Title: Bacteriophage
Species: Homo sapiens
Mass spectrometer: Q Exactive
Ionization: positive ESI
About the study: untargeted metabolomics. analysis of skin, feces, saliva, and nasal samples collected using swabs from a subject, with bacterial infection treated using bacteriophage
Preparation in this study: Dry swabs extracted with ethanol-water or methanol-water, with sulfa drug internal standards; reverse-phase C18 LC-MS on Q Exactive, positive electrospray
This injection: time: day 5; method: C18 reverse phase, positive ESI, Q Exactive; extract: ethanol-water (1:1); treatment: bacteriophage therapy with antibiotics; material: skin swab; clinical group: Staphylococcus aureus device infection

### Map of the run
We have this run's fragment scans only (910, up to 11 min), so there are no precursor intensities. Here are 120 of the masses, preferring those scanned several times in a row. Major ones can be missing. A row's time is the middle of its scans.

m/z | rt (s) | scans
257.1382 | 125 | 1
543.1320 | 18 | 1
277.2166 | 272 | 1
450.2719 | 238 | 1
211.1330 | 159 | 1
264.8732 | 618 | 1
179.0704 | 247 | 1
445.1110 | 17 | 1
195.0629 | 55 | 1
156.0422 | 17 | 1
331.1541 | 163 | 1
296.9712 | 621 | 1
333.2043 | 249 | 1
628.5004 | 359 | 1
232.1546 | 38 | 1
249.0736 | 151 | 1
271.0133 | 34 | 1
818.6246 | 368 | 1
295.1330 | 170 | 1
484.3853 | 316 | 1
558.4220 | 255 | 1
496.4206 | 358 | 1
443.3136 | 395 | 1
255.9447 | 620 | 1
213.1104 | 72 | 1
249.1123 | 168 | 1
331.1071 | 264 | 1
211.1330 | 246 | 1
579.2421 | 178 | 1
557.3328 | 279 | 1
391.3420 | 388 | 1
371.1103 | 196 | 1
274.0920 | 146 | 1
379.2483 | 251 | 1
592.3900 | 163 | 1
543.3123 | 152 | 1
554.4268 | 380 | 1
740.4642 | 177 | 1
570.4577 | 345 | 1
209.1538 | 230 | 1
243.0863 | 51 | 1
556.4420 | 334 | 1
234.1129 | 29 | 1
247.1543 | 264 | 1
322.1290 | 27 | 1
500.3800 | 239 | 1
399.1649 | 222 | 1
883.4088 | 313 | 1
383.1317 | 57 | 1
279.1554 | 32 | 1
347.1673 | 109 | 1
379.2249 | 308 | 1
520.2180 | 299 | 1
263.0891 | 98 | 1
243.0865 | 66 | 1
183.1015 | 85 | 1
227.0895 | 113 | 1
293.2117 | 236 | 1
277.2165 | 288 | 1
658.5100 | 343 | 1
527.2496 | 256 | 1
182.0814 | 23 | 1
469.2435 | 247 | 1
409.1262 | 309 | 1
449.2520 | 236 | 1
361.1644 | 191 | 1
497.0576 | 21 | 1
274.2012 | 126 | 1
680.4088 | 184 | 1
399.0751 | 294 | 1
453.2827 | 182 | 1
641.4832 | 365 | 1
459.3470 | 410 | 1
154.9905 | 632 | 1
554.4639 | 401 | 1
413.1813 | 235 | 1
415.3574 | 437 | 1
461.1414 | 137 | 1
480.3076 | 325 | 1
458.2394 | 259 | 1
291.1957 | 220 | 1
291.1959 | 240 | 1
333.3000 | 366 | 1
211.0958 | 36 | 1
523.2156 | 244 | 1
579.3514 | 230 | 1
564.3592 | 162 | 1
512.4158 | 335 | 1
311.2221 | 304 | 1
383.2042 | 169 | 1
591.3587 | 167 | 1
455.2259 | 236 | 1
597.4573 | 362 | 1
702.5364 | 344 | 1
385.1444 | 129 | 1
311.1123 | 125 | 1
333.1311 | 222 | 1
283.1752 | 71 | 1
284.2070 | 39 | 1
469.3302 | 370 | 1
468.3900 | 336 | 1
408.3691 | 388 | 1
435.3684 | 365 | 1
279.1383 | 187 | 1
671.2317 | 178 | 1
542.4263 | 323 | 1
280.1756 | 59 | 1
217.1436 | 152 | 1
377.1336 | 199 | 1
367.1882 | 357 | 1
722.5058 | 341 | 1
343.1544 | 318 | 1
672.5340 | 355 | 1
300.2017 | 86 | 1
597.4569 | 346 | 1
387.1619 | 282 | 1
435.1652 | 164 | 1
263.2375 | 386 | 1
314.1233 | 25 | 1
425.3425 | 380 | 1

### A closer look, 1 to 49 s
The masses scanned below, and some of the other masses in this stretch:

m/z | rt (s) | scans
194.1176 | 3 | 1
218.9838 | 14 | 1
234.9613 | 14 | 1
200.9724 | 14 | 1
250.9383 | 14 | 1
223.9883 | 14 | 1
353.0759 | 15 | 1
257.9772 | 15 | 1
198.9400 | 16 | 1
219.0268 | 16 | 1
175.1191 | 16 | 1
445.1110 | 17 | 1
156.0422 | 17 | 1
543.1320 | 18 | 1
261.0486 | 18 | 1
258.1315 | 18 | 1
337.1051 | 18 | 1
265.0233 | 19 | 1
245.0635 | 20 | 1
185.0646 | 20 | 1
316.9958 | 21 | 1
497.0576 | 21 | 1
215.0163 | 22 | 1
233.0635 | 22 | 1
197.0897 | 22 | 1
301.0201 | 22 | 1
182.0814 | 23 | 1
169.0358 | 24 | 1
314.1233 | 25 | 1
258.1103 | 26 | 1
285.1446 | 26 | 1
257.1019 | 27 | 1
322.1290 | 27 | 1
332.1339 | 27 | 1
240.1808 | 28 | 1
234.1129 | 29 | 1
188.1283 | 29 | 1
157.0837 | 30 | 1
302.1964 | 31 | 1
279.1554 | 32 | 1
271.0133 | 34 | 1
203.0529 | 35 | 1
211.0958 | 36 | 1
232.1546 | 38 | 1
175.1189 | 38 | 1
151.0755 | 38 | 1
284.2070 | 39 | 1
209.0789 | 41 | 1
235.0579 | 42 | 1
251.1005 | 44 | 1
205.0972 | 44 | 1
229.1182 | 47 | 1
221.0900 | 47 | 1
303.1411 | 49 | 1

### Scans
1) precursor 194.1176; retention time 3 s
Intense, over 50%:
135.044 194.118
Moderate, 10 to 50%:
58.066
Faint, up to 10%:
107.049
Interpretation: Ion C11H16NO2+, likely [M]+ of C11H16NO2; structure open. Estimated probability 0.88.
Peaks:
  58.066: C3H8N+
  107.049: C7H7O+
  135.044: C8H7O2+
  194.118: C11H16NO2+ (precursor)
Candidates for C11H16NO2 [M]+, with the chance of each:
  (4-carboxyphenyl)methyl-trimethylazanium, C[N+](C)(C)Cc1ccc(C(=O)O)cc1 0.52
  (3-carboxyphenyl)methyl-trimethylazanium, C[N+](C)(C)Cc1cccc(C(=O)O)c1 0.06
  not listed 0.42

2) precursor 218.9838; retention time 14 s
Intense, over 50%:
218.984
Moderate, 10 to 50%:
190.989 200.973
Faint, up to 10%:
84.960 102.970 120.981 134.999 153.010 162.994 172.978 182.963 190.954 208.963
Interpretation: Probably not a sample metabolite as such: calcium adduct ion, CaC8H5NO4+. Estimated probability 0.67.

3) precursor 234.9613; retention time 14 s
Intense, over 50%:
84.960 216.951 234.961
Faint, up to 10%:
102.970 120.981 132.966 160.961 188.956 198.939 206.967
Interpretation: Likely inorganic or metal-containing ion. Estimated probability 0.80.

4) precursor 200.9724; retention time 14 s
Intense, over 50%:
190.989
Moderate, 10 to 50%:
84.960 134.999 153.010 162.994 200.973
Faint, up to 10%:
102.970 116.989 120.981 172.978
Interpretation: Probably not a sample metabolite as such: calcium adduct ion, CaC8H3NO3+. Estimated probability 0.93.

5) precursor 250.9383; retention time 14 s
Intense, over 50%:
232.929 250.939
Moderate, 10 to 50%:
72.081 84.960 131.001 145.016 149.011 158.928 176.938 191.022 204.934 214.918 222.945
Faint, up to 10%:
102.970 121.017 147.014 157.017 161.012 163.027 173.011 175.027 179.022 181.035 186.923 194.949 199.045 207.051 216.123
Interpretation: Likely inorganic or metal-containing ion. This scan alone may not settle the call. Estimated probability 0.75.

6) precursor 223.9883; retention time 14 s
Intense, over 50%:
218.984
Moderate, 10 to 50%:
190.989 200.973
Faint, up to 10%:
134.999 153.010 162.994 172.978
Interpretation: Likely metal adduct ion. Estimated probability 0.58.

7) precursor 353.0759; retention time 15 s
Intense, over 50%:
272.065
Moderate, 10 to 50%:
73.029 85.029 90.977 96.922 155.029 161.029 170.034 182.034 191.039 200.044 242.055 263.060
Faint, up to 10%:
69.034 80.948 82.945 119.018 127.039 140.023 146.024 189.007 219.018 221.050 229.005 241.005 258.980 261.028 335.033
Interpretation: Fragments with one fitting formula: 127.039 C6H7O3+, 85.029 C4H5O2+, 73.029 C3H5O2+, 69.034 C4H5O+.

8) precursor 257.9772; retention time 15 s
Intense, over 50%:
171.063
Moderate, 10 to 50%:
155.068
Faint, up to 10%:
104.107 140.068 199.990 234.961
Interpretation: Likely inorganic or metal-containing ion. This scan alone may not settle the call. Estimated probability 0.78.

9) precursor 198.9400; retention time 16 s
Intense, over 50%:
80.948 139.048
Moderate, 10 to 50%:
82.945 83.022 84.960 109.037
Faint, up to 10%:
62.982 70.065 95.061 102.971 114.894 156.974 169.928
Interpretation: Likely inorganic or metal-containing ion. Estimated probability 0.80.

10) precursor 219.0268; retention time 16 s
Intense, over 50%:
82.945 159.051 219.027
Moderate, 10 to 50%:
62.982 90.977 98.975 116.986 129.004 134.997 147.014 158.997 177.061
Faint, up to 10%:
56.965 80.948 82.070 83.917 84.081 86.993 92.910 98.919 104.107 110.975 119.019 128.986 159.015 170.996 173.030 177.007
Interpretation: Tentative composition C9H8NaO5+. Another ion of the same compound would help confirm this. Much of the strong signal is not assigned to this ion.

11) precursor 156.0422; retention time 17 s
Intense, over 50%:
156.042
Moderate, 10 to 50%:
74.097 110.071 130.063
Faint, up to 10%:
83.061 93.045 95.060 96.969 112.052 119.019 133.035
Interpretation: No annotation.

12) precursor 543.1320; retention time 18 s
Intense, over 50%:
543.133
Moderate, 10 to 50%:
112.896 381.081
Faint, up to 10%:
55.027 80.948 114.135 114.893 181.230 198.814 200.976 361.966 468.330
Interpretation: Tentative composition C21H28NaO15+. This scan alone may not settle the call.

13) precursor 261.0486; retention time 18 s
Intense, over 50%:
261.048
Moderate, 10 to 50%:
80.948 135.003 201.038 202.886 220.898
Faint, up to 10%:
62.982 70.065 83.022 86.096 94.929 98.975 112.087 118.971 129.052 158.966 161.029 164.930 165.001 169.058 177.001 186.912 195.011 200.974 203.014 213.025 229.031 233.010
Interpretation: Fragments with one fitting formula: 112.087 C5H10N3+, 70.065 C4H8N+.

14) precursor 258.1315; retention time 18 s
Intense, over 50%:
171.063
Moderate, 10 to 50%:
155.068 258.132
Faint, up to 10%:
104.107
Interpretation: Formula candidates: C10H21NNaO5+, score 0.11.

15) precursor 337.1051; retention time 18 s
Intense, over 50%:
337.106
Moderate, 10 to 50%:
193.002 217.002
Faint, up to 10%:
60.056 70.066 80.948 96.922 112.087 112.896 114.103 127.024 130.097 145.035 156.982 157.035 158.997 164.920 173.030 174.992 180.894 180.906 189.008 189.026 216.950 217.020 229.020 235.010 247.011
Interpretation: Fragments with one fitting formula: 114.103 C5H12N3+, 112.087 C5H10N3+, 70.066 C4H8N+. Commonly read as 70.066 (proline immonium), though other structures fit.

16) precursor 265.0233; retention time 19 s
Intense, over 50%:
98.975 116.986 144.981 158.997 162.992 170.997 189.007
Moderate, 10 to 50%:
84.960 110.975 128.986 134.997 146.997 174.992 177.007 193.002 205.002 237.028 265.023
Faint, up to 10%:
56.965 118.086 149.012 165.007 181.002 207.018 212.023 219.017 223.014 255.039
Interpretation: Probably not a sample metabolite as such: calcium adduct ion, CaC7H13O8+. Estimated probability 0.97.

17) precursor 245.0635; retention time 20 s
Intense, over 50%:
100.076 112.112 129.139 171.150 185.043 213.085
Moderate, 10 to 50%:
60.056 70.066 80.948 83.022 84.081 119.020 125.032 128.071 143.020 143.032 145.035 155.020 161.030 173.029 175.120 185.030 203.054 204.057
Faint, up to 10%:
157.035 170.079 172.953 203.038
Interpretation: Mass differences fit C2H2O to 203.054, C2H4O2 to 185.043. Fragments with one fitting formula: 70.066 C4H8N+. Commonly read as 70.066 (proline immonium), though other structures fit.

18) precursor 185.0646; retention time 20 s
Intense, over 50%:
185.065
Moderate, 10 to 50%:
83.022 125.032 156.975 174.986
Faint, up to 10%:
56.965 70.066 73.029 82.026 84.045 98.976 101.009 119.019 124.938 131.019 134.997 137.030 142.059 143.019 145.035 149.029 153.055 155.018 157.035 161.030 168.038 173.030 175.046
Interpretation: Composition C4H10N4NaO3+; not identified further. This scan alone may not settle the call.

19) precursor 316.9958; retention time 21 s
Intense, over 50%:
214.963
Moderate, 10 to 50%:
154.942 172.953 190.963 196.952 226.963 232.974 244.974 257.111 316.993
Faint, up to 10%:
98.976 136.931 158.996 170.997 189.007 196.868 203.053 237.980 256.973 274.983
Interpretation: Likely inorganic or metal-containing ion. Estimated probability 0.80.

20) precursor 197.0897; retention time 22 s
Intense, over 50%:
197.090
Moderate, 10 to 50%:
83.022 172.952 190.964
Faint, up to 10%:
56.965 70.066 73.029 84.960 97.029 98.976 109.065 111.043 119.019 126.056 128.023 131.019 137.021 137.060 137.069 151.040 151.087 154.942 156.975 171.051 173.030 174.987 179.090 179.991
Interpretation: Fragments with one fitting formula: 73.029 C3H5O2+, 70.066 C4H8N+.

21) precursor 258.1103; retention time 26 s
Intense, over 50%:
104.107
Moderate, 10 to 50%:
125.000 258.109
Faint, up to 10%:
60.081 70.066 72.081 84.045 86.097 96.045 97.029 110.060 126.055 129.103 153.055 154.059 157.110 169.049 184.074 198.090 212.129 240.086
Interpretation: Fragments with one fitting formula: 104.107 C5H14NO+, 86.097 C5H12N+. Commonly read as 104.107 (choline), though other structures fit. Formula candidates: C8H21NO6P+, score 0.44. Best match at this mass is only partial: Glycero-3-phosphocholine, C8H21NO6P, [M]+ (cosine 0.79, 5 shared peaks).

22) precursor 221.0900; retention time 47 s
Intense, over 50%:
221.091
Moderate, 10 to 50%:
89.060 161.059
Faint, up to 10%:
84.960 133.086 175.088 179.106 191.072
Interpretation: Tentative composition C9H14N2NaO3+. Another ion of the same compound would help confirm this.

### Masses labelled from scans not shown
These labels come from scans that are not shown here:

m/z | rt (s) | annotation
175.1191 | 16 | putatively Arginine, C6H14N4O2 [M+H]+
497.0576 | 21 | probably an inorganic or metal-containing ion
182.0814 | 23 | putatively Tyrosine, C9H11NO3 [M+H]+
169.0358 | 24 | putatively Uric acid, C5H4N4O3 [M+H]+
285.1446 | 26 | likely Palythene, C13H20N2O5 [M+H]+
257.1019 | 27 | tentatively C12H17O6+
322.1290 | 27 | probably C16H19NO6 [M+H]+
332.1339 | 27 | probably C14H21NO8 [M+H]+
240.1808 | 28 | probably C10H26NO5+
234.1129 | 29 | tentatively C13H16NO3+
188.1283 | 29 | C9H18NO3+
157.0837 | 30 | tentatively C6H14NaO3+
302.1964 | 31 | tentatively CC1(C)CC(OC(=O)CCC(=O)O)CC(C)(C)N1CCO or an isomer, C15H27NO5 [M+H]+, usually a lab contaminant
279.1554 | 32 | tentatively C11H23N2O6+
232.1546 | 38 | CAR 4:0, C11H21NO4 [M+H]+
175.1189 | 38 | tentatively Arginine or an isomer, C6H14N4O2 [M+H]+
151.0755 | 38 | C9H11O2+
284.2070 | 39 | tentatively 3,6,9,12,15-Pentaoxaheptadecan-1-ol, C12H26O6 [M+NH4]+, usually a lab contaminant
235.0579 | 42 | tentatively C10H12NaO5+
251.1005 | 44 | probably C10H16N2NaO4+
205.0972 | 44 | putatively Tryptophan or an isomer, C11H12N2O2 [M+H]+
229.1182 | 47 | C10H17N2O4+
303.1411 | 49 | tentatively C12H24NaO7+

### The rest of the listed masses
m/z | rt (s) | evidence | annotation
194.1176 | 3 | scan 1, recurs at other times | probably C11H16NO2 [M]+ (perhaps background, or a peak's tail)
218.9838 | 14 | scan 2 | probably a calcium adduct ion
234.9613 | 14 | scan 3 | probably an inorganic or metal-containing ion
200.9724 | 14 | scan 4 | probably a calcium adduct ion
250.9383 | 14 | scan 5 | probably an inorganic or metal-containing ion
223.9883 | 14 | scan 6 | probably a metal adduct ion
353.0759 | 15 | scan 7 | not assigned
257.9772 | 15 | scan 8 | probably an inorganic or metal-containing ion
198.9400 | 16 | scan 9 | probably an inorganic or metal-containing ion
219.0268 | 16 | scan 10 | tentatively C9H8NaO5+ (the spectrum may be mixed)
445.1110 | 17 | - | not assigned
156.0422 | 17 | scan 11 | not assigned
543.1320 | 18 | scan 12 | tentatively C21H28NaO15+
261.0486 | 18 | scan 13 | not assigned
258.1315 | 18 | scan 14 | not assigned
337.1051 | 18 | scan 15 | not assigned
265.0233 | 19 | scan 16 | probably a calcium adduct ion
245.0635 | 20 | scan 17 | not assigned
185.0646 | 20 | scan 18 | probably C4H10N4NaO3+
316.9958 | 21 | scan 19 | probably an inorganic or metal-containing ion
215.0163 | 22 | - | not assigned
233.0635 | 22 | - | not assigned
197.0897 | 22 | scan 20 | not assigned
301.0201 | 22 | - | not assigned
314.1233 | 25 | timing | probably [M+H-H2O]+ of the molecule that gives 332.1339 (C14H21NO8)
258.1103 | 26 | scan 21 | not assigned
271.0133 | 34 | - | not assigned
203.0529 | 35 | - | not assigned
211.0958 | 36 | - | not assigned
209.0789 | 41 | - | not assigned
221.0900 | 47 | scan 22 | tentatively C9H14N2NaO3+

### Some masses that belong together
- At 27 s, 2 masses probably come from one molecule, C14H21NO8: 332.1339 [M+H]+ and 314.1233 [M+H-H2O]+.